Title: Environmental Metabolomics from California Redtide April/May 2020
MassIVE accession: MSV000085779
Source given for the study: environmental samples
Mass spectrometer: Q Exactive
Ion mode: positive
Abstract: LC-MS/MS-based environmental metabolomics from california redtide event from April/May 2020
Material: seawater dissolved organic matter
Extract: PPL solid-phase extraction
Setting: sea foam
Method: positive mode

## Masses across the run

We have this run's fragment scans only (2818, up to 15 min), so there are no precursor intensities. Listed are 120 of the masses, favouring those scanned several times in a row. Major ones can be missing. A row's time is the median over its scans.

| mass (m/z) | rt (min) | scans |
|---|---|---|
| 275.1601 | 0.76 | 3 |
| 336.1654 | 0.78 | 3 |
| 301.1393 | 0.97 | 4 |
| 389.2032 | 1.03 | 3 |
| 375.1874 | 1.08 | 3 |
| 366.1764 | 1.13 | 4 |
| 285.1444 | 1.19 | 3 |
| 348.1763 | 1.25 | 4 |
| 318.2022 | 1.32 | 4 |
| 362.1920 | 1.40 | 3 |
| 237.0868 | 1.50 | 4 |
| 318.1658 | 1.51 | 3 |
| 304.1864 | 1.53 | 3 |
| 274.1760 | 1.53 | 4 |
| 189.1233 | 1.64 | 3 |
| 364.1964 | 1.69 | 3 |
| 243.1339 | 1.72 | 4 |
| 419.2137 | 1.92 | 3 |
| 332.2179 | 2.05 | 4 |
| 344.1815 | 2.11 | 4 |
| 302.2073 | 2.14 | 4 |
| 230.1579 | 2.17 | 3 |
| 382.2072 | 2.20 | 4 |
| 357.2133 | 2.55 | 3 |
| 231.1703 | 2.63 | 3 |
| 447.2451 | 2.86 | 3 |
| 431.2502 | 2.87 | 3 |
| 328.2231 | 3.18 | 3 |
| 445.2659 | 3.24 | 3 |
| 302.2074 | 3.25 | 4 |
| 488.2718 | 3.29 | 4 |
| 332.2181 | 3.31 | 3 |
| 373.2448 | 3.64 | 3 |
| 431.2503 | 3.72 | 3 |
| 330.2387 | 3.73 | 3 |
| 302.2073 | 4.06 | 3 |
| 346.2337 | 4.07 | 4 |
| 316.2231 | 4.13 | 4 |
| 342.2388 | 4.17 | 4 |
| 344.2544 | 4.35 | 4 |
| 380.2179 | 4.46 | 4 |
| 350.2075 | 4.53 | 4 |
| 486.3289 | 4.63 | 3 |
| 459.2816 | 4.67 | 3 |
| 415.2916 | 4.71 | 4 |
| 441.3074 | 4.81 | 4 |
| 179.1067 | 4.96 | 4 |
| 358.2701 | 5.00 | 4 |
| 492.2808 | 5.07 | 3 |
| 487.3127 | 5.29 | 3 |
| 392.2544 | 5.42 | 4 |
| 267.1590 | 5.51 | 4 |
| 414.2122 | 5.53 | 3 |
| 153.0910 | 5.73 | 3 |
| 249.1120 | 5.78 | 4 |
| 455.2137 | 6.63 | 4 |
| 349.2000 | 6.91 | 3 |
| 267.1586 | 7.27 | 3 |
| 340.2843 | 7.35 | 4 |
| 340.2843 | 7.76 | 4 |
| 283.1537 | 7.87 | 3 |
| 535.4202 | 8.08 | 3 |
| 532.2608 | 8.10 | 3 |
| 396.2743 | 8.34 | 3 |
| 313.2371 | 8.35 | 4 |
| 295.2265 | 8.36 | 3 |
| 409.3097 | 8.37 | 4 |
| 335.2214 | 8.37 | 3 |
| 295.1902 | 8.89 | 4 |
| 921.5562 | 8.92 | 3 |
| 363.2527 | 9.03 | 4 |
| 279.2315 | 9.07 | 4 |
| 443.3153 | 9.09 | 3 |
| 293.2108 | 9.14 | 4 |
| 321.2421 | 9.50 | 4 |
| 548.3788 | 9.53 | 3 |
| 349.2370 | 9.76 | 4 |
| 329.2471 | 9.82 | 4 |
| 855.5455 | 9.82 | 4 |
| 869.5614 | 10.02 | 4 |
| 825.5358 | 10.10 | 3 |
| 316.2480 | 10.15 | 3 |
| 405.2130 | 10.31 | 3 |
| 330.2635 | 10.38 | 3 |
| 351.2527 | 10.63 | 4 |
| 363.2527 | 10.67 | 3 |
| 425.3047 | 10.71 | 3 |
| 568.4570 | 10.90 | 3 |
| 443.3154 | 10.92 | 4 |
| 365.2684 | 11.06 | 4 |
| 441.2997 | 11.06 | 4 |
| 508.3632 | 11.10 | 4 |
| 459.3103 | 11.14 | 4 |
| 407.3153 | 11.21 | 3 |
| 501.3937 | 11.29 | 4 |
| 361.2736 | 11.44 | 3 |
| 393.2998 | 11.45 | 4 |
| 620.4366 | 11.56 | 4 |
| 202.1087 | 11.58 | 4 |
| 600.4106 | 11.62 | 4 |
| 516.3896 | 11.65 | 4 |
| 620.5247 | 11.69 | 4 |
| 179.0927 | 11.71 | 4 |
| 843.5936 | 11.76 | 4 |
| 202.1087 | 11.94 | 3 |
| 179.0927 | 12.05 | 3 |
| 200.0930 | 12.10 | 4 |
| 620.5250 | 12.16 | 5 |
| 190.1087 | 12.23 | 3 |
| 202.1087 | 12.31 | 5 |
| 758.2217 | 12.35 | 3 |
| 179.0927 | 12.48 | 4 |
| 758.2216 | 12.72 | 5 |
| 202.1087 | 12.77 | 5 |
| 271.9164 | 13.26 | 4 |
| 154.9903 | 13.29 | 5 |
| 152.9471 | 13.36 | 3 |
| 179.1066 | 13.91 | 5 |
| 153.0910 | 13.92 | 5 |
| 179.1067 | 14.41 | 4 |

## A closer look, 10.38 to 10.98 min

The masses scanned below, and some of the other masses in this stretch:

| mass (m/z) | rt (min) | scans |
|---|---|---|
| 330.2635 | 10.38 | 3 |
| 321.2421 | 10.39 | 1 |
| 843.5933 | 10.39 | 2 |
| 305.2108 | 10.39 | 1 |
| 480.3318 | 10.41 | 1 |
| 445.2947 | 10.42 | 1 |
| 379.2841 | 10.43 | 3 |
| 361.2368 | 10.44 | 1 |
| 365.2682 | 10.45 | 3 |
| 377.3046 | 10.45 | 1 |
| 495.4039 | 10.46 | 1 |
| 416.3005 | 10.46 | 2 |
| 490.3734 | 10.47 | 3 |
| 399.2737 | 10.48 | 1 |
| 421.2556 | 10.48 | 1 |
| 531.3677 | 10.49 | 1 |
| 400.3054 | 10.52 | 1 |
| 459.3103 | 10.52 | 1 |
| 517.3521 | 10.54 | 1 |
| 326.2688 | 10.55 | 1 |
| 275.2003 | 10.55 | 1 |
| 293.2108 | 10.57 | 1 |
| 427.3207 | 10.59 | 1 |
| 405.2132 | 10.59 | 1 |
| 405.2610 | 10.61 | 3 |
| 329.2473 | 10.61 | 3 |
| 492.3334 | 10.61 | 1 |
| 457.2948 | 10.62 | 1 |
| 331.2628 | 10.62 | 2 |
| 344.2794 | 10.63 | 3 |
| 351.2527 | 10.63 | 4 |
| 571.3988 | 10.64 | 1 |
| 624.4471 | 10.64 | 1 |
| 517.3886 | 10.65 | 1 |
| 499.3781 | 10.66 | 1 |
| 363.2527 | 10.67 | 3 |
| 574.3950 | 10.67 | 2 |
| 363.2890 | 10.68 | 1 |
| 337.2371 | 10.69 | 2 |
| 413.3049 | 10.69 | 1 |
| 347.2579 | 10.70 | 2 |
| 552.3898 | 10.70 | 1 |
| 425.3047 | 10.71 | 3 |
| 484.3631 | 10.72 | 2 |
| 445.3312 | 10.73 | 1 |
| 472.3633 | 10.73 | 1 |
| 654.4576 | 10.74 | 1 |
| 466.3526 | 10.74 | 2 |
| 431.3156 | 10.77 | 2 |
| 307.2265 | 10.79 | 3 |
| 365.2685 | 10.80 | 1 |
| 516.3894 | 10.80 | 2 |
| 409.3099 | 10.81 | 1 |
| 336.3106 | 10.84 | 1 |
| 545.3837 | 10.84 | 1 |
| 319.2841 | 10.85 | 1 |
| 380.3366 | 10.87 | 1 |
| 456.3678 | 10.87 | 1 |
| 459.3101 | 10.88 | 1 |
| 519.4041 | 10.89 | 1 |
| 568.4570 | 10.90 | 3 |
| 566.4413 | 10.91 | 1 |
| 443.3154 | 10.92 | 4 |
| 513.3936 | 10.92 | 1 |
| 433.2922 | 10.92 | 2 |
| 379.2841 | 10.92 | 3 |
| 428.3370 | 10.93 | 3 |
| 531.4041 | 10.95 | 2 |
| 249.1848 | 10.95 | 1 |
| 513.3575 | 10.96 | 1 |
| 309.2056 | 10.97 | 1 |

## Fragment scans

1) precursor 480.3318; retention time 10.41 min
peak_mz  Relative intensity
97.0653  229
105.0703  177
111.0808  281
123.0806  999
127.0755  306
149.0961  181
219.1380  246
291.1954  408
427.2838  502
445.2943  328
The ion is C27H46NO6+.
Peak formulas, by exact mass:
97.0653 C6H9O+
105.0703 C8H9+
111.0808 C7H11O+
127.0755 C7H11O2+
149.0961 C10H13O+
219.1380 C14H19O2+
291.1954 C18H27O3+
427.2838 C27H39O4+
445.2943 C27H41O5+

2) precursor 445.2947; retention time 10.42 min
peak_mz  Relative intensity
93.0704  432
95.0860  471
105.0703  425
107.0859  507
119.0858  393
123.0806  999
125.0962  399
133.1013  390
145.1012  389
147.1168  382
The ion is C27H41O5+.
Peak formulas, by exact mass:
93.0704 C7H9+
95.0860 C7H11+
105.0703 C8H9+
107.0859 C8H11+
119.0858 C9H11+
125.0962 C8H13O+
147.1168 C11H15+

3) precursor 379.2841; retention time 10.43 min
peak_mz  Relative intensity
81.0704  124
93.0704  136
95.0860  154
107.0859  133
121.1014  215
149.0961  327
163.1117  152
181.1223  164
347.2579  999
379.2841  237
The ion is C23H39O4+.
Peak formulas, by exact mass:
81.0704 C6H9+
93.0704 C7H9+
95.0860 C7H11+
107.0859 C8H11+
149.0961 C10H13O+
163.1117 C11H15O+
181.1223 C11H17O2+
347.2579 C22H35O3+
379.2841 C23H39O4+ precursor

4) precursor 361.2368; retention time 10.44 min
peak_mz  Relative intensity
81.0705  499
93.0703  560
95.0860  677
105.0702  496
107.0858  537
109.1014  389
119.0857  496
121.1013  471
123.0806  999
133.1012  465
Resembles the [M+H]+ spectrum of terpestacin (CC1=CCC2(C)C(=O)C(=O)C(=C(C)CO)C2CCC(C)C(O)CCC(C)=CCC1, m/z 403.2843); the precursor differs by -C3H6. (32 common, 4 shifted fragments) Formula C22H32O4, [M+H]+. Treat the relationship as a lead only.
Peak formulas, by exact mass:
81.0705 C6H9+
93.0703 C7H9+
95.0860 C7H11+
105.0702 C8H9+
107.0858 C8H11+
109.1014 C8H13+
119.0857 C9H11+

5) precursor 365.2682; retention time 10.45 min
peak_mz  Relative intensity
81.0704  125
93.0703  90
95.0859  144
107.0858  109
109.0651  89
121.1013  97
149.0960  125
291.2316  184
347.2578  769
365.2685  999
Ion C22H37O4+, likely [M+H]+ of C22H36O4; structure open.
Peak formulas, by exact mass:
81.0704 C6H9+
93.0703 C7H9+
95.0859 C7H11+
107.0858 C8H11+
109.0651 C7H9O+
149.0960 C10H13O+
291.2316 C19H31O2+
347.2578 C22H35O3+
365.2685 C22H37O4+ precursor

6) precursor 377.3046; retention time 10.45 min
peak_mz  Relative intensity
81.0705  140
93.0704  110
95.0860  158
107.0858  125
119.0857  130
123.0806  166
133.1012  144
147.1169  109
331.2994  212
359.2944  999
The ion is C24H41O3+.
Possible structures for C24H40O3 [M+H]+ (probability):
CCCCCc1oc(C=CCCCCCCCCCCC(=O)O)c(C)c1C (in silico): 0.12
other: 0.88
Peak formulas, by exact mass:
81.0705 C6H9+
93.0704 C7H9+
95.0860 C7H11+
107.0858 C8H11+
119.0857 C9H11+
147.1169 C11H15+
331.2994 C23H39O+
359.2944 C24H39O2+

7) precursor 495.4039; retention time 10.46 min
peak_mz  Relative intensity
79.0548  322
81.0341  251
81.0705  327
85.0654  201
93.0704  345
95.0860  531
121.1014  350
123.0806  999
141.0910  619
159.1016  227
The ion is C30H55O5+.
Peak formulas, by exact mass:
79.0548 C6H7+
81.0341 C5H5O+
81.0705 C6H9+
85.0654 C5H9O+
93.0704 C7H9+
95.0860 C7H11+
141.0910 C8H13O2+
159.1016 C8H15O3+

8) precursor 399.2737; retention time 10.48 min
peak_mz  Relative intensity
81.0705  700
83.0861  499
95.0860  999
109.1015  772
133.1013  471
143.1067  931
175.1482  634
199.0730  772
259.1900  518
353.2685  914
Ion C22H39O6+, likely [M+H]+ of C22H38O6; structure open.
Peak formulas, by exact mass:
81.0705 C6H9+
83.0861 C6H11+
95.0860 C7H11+
109.1015 C8H13+
143.1067 C8H15O2+
175.1482 C13H19+
259.1900 C14H27O4+
353.2685 C21H37O4+

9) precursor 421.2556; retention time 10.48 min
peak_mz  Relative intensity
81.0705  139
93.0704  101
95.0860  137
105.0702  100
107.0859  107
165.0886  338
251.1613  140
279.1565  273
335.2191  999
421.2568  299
Elutes with scan 8, and the two masses fit one molecule, C22H38O6, as [M+H]+ there and [M+Na]+ here. So this ion is probably C22H38NaO6+.
Peak formulas, by exact mass:
81.0705 C6H9+
93.0704 C7H9+
95.0860 C7H11+
105.0702 C8H9+
107.0859 C8H11+
165.0886 C8H14NaO2+
251.1613 C13H24NaO3+
279.1565 C14H24NaO4+
335.2191 C18H32NaO4+
421.2568 C22H38NaO6+ precursor

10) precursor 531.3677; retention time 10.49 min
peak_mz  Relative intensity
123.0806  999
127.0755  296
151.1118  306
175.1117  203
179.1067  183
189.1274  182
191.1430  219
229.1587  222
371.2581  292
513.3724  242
The ion is C32H51O6+.
Peak formulas, by exact mass:
127.0755 C7H11O2+
151.1118 C10H15O+
175.1117 C12H15O+
179.1067 C11H15O2+
189.1274 C13H17O+
191.1430 C13H19O+
229.1587 C16H21O+
371.2581 C24H35O3+

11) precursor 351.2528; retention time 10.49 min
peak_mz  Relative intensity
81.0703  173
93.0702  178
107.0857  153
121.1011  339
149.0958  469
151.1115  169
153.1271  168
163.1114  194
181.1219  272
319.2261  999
The ion is C21H35O4+.
Peak formulas, by exact mass:
81.0703 C6H9+
93.0702 C7H9+
107.0857 C8H11+
149.0958 C10H13O+
151.1115 C10H15O+
153.1271 C10H17O+
163.1114 C11H15O+
181.1219 C11H17O2+
319.2261 C20H31O3+

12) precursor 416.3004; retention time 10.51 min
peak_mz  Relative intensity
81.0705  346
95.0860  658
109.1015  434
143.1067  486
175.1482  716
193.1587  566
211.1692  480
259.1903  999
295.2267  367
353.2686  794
Elutes with scan 8, and the two masses fit one molecule, C22H38O6, as [M+H]+ there and [M+NH4]+ here. The ion is then C22H42NO6+.
Peak formulas, by exact mass:
81.0705 C6H9+
95.0860 C7H11+
109.1015 C8H13+
143.1067 C8H15O2+
175.1482 C13H19+
193.1587 C13H21O+
211.1692 C13H23O2+
259.1903 C14H27O4+
295.2267 C18H31O3+
353.2686 C21H37O4+

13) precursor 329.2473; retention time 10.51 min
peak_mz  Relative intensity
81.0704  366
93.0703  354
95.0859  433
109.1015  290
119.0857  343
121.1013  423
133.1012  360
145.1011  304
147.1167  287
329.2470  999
The ion is C22H33O2+. Likely class: Fatty Acyls.
Peak formulas, by exact mass:
81.0704 C6H9+
93.0703 C7H9+
95.0859 C7H11+
109.1015 C8H13+
119.0857 C9H11+
147.1167 C11H15+
329.2470 C22H33O2+ precursor

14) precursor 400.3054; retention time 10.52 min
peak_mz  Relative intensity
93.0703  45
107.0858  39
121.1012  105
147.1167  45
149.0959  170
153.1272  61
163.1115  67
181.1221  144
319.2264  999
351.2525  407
The ion is C22H42NO5+.
Peak formulas, by exact mass:
93.0703 C7H9+
147.1167 C11H15+
149.0959 C10H13O+
153.1272 C10H17O+
163.1115 C11H15O+
181.1221 C11H17O2+
319.2264 C20H31O3+
351.2525 C21H35O4+

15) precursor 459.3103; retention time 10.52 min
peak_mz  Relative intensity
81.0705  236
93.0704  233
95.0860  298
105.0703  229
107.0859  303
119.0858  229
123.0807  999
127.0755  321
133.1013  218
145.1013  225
The ion is C28H43O5+.
Peak formulas, by exact mass:
81.0705 C6H9+
93.0704 C7H9+
95.0860 C7H11+
105.0703 C8H9+
107.0859 C8H11+
119.0858 C9H11+
127.0755 C7H11O2+

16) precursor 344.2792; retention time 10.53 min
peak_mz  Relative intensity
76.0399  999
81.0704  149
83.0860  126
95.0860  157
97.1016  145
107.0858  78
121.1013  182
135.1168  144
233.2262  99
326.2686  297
The ion is C19H38NO4+.
Peak formulas, by exact mass:
76.0399 C2H6NO2+
81.0704 C6H9+
83.0860 C6H11+
95.0860 C7H11+
97.1016 C7H13+
107.0858 C8H11+
135.1168 C10H15+
233.2262 C17H29+
326.2686 C19H36NO3+

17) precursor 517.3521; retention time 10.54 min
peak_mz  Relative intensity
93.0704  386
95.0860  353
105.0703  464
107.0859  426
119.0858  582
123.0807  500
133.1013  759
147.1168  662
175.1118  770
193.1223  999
The ion is C31H49O6+.
Peak formulas, by exact mass:
93.0704 C7H9+
95.0860 C7H11+
105.0703 C8H9+
107.0859 C8H11+
119.0858 C9H11+
147.1168 C11H15+
175.1118 C12H15O+
193.1223 C12H17O2+

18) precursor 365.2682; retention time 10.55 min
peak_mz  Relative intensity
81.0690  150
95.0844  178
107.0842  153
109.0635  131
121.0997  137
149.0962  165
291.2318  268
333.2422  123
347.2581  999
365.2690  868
Ion C22H37O4+, likely [M+H]+ of C22H36O4; structure open.
Peak formulas, by exact mass:
81.0690 C6H9+
149.0962 C10H13O+
291.2318 C19H31O2+
333.2422 C21H33O3+
347.2581 C22H35O3+
365.2690 C22H37O4+ precursor

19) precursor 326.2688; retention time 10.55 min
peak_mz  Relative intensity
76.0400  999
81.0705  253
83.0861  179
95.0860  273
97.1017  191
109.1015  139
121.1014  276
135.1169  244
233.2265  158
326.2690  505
The ion is C19H36NO3+. Likely class: Carboxylic acids and derivatives.
Peak formulas, by exact mass:
76.0400 C2H6NO2+
81.0705 C6H9+
83.0861 C6H11+
95.0860 C7H11+
97.1017 C7H13+
109.1015 C8H13+
135.1169 C10H15+
233.2265 C17H29+
326.2690 C19H36NO3+ precursor

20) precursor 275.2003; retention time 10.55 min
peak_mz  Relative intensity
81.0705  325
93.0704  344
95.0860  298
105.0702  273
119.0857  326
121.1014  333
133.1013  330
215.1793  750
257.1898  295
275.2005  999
The ion is C18H27O2+.
Peak formulas, by exact mass:
81.0705 C6H9+
93.0704 C7H9+
95.0860 C7H11+
105.0702 C8H9+
119.0857 C9H11+
215.1793 C16H23+
257.1898 C18H25O+
275.2005 C18H27O2+ precursor

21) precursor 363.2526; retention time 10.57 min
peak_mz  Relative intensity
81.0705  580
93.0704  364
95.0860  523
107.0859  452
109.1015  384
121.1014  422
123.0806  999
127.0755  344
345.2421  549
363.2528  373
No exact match. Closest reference: FA 18:3;O2 ([M+H-H2O]+ 293.2111), shifted by +70.0419 (+C4H6O). (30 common, 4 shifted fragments) That gives C22H35O4+. The formula is firmer than the structure.
Peak formulas, by exact mass:
81.0705 C6H9+
93.0704 C7H9+
95.0860 C7H11+
107.0859 C8H11+
109.1015 C8H13+
127.0755 C7H11O2+
345.2421 C22H33O3+
363.2528 C22H35O4+ precursor

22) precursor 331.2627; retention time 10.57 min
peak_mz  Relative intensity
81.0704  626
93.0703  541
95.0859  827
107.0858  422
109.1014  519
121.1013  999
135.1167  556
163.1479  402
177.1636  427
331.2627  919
The ion is C22H35O2+. Likely class: Fatty Acyls.
Peak formulas, by exact mass:
81.0704 C6H9+
93.0703 C7H9+
95.0859 C7H11+
107.0858 C8H11+
109.1014 C8H13+
135.1167 C10H15+
163.1479 C12H19+
177.1636 C13H21+
331.2627 C22H35O2+ precursor

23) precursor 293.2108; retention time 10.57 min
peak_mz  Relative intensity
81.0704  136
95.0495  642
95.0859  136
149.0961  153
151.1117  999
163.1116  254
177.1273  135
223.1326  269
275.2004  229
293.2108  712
The ion is C18H29O3+.
Peak formulas, by exact mass:
81.0704 C6H9+
95.0495 C6H7O+
95.0859 C7H11+
149.0961 C10H13O+
151.1117 C10H15O+
163.1116 C11H15O+
177.1273 C12H17O+
223.1326 C13H19O3+
275.2004 C18H27O2+
293.2108 C18H29O3+ precursor

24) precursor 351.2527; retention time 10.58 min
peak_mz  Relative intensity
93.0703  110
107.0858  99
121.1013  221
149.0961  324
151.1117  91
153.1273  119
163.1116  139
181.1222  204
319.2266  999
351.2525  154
Ion C21H35O4+, likely [M+H]+ of C21H34O4; structure open.
Peak formulas, by exact mass:
93.0703 C7H9+
107.0858 C8H11+
149.0961 C10H13O+
151.1117 C10H15O+
153.1273 C10H17O+
163.1116 C11H15O+
181.1222 C11H17O2+
319.2266 C20H31O3+
351.2525 C21H35O4+ precursor

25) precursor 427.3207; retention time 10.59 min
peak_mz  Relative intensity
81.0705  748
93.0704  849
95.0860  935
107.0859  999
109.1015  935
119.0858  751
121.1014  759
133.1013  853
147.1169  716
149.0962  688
The ion is C28H43O3+.
Peak formulas, by exact mass:
81.0705 C6H9+
93.0704 C7H9+
95.0860 C7H11+
107.0859 C8H11+
109.1015 C8H13+
119.0858 C9H11+
147.1169 C11H15+
149.0962 C10H13O+

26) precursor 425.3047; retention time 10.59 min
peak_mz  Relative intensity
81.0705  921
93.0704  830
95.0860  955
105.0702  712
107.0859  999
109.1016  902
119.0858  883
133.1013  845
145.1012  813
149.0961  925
The ion is C28H41O3+.
Peak formulas, by exact mass:
81.0705 C6H9+
93.0704 C7H9+
95.0860 C7H11+
105.0702 C8H9+
107.0859 C8H11+
109.1016 C8H13+
119.0858 C9H11+
149.0961 C10H13O+

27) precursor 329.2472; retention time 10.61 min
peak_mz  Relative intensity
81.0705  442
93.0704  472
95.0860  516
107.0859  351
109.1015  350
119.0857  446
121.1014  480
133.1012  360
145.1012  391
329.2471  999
The ion is C22H33O2+.
Peak formulas, by exact mass:
81.0705 C6H9+
93.0704 C7H9+
95.0860 C7H11+
107.0859 C8H11+
109.1015 C8H13+
119.0857 C9H11+
329.2471 C22H33O2+ precursor

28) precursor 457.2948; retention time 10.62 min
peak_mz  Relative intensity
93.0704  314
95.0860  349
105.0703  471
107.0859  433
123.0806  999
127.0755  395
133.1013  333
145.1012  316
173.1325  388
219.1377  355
The ion is C28H41O5+.
Peak formulas, by exact mass:
93.0704 C7H9+
95.0860 C7H11+
105.0703 C8H9+
107.0859 C8H11+
127.0755 C7H11O2+
173.1325 C13H17+
219.1377 C14H19O2+

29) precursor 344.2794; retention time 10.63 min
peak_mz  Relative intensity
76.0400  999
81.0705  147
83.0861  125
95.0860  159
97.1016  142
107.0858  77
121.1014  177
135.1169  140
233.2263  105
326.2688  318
The ion is C19H38NO4+.
Peak formulas, by exact mass:
76.0400 C2H6NO2+
81.0705 C6H9+
83.0861 C6H11+
95.0860 C7H11+
97.1016 C7H13+
107.0858 C8H11+
135.1169 C10H15+
233.2263 C17H29+
326.2688 C19H36NO3+

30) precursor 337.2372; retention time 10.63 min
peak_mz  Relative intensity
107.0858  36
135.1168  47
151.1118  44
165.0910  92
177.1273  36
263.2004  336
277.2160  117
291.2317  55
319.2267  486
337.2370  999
The ion is C20H33O4+.
Peak formulas, by exact mass:
107.0858 C8H11+
135.1168 C10H15+
151.1118 C10H15O+
165.0910 C10H13O2+
177.1273 C12H17O+
263.2004 C17H27O2+
277.2160 C18H29O2+
291.2317 C19H31O2+
319.2267 C20H31O3+
337.2370 C20H33O4+ precursor

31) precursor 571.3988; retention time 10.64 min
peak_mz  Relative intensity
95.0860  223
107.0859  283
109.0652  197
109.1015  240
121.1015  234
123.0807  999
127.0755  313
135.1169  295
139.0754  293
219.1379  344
The ion is best explained as C35H55O6+.
Peak formulas, by exact mass:
95.0860 C7H11+
107.0859 C8H11+
109.0652 C7H9O+
109.1015 C8H13+
127.0755 C7H11O2+
135.1169 C10H15+
139.0754 C8H11O2+
219.1379 C14H19O2+

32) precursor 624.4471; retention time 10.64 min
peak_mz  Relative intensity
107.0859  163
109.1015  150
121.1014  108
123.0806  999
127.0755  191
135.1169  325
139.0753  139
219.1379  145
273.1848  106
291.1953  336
Ion C35H62NO8+, likely [M+NH4]+ of C35H58O8; structure open.
Peak formulas, by exact mass:
107.0859 C8H11+
109.1015 C8H13+
127.0755 C7H11O2+
135.1169 C10H15+
139.0753 C8H11O2+
219.1379 C14H19O2+
273.1848 C18H25O2+
291.1953 C18H27O3+

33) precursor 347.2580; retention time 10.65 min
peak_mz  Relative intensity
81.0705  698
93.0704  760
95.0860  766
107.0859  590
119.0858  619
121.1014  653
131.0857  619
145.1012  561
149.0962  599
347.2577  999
The ion is C22H35O3+.
Peak formulas, by exact mass:
81.0705 C6H9+
93.0704 C7H9+
95.0860 C7H11+
107.0859 C8H11+
119.0858 C9H11+
149.0962 C10H13O+
347.2577 C22H35O3+ precursor

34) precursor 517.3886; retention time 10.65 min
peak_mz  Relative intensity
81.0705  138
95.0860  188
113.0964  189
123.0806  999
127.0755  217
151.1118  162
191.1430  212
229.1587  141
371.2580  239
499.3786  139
Best ion formula, uncertain: C32H53O5+.
Peak formulas, by exact mass:
81.0705 C6H9+
95.0860 C7H11+
113.0964 C7H13O+
127.0755 C7H11O2+
151.1118 C10H15O+
191.1430 C13H19O+
229.1587 C16H21O+
371.2580 C24H35O3+
499.3786 C32H51O4+

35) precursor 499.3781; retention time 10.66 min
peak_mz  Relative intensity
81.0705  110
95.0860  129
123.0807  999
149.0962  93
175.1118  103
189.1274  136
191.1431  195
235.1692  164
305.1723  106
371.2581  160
Best ion formula, uncertain: C32H51O4+.
Peak formulas, by exact mass:
81.0705 C6H9+
95.0860 C7H11+
149.0962 C10H13O+
175.1118 C12H15O+
189.1274 C13H17O+
191.1431 C13H19O+
235.1692 C15H23O2+
371.2581 C24H35O3+

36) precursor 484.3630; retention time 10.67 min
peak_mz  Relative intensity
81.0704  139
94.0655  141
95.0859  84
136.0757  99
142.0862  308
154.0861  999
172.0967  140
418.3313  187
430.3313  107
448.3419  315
Ion C27H50NO6+, likely [M+H]+ of C27H49NO6; structure open.
Peak formulas, by exact mass:
81.0704 C6H9+
94.0655 C6H8N+
95.0859 C7H11+
136.0757 C8H10NO+
142.0862 C7H12NO2+
154.0861 C8H12NO2+
172.0967 C8H14NO3+
418.3313 C26H44NO3+
430.3313 C27H44NO3+
448.3419 C27H46NO4+

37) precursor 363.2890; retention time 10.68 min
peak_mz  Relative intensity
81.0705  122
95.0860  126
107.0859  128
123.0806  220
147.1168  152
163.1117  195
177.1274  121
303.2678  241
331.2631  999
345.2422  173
The ion is C23H39O3+.
Peak formulas, by exact mass:
81.0705 C6H9+
95.0860 C7H11+
107.0859 C8H11+
147.1168 C11H15+
163.1117 C11H15O+
177.1274 C12H17O+
303.2678 C21H35O+
331.2631 C22H35O2+

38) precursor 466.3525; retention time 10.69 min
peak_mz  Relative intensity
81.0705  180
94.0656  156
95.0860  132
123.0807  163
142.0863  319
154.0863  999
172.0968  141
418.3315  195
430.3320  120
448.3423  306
Best ion formula, uncertain: C27H48NO5+.
Peak formulas, by exact mass:
81.0705 C6H9+
94.0656 C6H8N+
95.0860 C7H11+
142.0863 C7H12NO2+
154.0863 C8H12NO2+
172.0968 C8H14NO3+
418.3315 C26H44NO3+
430.3320 C27H44NO3+
448.3423 C27H46NO4+

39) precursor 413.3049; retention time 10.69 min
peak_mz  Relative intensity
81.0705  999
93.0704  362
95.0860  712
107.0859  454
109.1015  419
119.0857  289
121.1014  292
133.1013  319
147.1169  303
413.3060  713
The ion is C27H41O3+. Likely class: Steroids and steroid derivatives.
Peak formulas, by exact mass:
81.0705 C6H9+
93.0704 C7H9+
95.0860 C7H11+
107.0859 C8H11+
109.1015 C8H13+
119.0857 C9H11+
147.1169 C11H15+
413.3060 C27H41O3+ precursor

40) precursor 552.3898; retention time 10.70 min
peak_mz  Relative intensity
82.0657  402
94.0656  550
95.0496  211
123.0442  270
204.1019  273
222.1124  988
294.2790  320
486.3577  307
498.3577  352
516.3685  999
Best ion formula, uncertain: C31H54NO7+.
Peak formulas, by exact mass:
82.0657 C5H8N+
94.0656 C6H8N+
95.0496 C6H7O+
123.0442 C7H7O2+
204.1019 C12H14NO2+
222.1124 C12H16NO3+
294.2790 C19H36NO+
486.3577 C30H48NO4+
498.3577 C31H48NO4+
516.3685 C31H50NO5+

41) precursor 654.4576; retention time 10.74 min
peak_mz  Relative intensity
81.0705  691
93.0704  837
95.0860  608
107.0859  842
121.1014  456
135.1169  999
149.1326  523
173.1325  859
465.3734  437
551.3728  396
Best ion formula, uncertain: C36H64NO9+.
Peak formulas, by exact mass:
81.0705 C6H9+
93.0704 C7H9+
95.0860 C7H11+
107.0859 C8H11+
135.1169 C10H15+
149.1326 C11H17+
173.1325 C13H17+
551.3728 C35H51O5+

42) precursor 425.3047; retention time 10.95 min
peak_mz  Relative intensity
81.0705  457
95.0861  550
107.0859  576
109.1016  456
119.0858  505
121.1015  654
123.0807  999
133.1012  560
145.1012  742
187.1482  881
The ion is C28H41O3+.
Peak formulas, by exact mass:
81.0705 C6H9+
95.0861 C7H11+
107.0859 C8H11+
109.1016 C8H13+
119.0858 C9H11+
187.1482 C14H19+

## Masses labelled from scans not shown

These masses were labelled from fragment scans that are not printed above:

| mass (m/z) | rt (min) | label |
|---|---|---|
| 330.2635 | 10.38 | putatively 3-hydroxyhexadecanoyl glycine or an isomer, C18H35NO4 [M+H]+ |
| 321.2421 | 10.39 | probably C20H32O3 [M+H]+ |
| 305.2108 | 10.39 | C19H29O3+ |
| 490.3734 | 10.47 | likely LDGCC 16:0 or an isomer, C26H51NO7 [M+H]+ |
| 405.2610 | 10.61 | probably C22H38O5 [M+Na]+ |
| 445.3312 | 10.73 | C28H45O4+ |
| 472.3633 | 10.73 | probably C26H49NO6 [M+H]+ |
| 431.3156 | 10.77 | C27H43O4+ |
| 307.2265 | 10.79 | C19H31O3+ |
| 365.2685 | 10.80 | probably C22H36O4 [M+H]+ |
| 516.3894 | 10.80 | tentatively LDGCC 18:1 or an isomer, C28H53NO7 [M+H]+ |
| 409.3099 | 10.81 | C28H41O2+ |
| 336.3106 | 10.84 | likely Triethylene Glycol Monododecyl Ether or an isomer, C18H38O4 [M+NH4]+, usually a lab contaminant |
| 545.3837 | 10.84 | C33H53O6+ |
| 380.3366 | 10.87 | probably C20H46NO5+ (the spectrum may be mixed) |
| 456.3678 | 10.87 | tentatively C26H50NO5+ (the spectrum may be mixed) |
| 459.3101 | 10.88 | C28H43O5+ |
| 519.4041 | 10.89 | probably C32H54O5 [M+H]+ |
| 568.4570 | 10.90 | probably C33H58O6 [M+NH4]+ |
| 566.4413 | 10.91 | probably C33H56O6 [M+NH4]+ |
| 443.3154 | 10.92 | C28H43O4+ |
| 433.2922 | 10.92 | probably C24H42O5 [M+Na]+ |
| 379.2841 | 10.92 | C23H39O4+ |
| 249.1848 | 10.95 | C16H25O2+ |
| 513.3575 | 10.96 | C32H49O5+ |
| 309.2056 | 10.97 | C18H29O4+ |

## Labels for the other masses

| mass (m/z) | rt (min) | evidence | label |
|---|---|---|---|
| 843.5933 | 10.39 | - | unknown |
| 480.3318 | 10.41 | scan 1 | C27H46NO6+ |
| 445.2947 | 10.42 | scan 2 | C27H41O5+ |
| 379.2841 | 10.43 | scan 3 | C23H39O4+ |
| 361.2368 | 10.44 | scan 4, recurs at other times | probably C22H32O4 [M+H]+ (perhaps background, or a peak's tail) |
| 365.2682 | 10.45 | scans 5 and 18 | probably C22H36O4 [M+H]+ |
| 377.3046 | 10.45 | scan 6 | C24H41O3+ |
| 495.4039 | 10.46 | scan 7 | C30H55O5+ |
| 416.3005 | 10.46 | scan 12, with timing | probably [M+NH4]+ of the molecule that gives 399.2737 (C22H38O6) |
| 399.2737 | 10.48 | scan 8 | probably C22H38O6 [M+H]+ |
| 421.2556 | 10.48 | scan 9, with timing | probably [M+Na]+ of the molecule that gives 399.2737 (C22H38O6) |
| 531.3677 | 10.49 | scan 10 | C32H51O6+ |
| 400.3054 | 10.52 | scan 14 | C22H42NO5+ |
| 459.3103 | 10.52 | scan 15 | C28H43O5+ |
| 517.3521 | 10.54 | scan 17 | C31H49O6+ |
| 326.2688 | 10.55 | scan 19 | C19H36NO3+ |
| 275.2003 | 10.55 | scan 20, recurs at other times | C18H27O2+ (perhaps background, or a peak's tail) |
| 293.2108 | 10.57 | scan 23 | C18H29O3+ |
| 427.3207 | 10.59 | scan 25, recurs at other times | C28H43O3+ (perhaps background, or a peak's tail) |
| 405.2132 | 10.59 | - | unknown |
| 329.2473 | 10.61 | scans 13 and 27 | C22H33O2+ |
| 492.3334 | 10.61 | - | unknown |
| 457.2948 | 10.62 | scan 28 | C28H41O5+ |
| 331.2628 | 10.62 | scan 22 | C22H35O2+ |
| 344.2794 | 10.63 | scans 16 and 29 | C19H38NO4+ |
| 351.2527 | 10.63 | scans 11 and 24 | probably C21H34O4 [M+H]+ |
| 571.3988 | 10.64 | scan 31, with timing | probably [M+H-2H2O]+ of the molecule that gives 624.4471 (C35H58O8) |
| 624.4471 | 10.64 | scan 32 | probably C35H58O8 [M+NH4]+ |
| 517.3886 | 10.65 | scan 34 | tentatively C32H53O5+ |
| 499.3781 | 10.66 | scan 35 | tentatively C32H51O4+ |
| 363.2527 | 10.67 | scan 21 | C22H35O4+ |
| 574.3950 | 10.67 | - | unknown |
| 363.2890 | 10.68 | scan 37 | C23H39O3+ |
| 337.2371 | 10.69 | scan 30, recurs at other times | C20H33O4+ (perhaps background, or a peak's tail) |
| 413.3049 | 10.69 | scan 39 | C27H41O3+ |
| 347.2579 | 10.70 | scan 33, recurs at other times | C22H35O3+ (perhaps background, or a peak's tail) |
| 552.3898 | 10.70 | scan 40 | tentatively C31H54NO7+ |
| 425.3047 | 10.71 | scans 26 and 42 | C28H41O3+ |
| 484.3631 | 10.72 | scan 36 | probably C27H49NO6 [M+H]+ |
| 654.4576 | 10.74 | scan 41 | tentatively C36H64NO9+ |
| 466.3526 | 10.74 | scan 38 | tentatively C27H48NO5+ |
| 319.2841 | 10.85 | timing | probably [M+H]+ of the molecule that gives 336.3106 (likely Triethylene Glycol Monododecyl Ether or an isomer), usually a lab contaminant |
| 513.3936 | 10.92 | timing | probably [M+H-2H2O]+ of the molecule that gives 566.4413 (C33H56O6) |
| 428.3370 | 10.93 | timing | probably [M+NH4]+ of the molecule that gives 433.2922 (C24H42O5) |
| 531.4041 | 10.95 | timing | probably [M+H-H2O]+ of the molecule that gives 566.4413 (C33H56O6) |

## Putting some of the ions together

- At 10.48 min, 3 masses probably come from one molecule, C22H38O6: 399.2737 [M+H]+, 421.2556 [M+Na]+ and 416.3005 [M+NH4]+.
- At 10.64 min, 2 masses probably come from one molecule, C35H58O8: 624.4471 [M+NH4]+ and 571.3988 [M+H-2H2O]+.
- At 10.84 min, 2 masses probably come from one molecule, likely Triethylene Glycol Monododecyl Ether or an isomer (C18H38O4), usually a lab contaminant: 336.3106 [M+NH4]+ and 319.2841 [M+H]+.
- At 10.91 min, 3 masses probably come from one molecule, C33H56O6: 566.4413 [M+NH4]+, 531.4041 [M+H-H2O]+ and 513.3936 [M+H-2H2O]+.
- At 10.92 min, 2 masses probably come from one molecule, C24H42O5: 433.2922 [M+Na]+ and 428.3370 [M+NH4]+.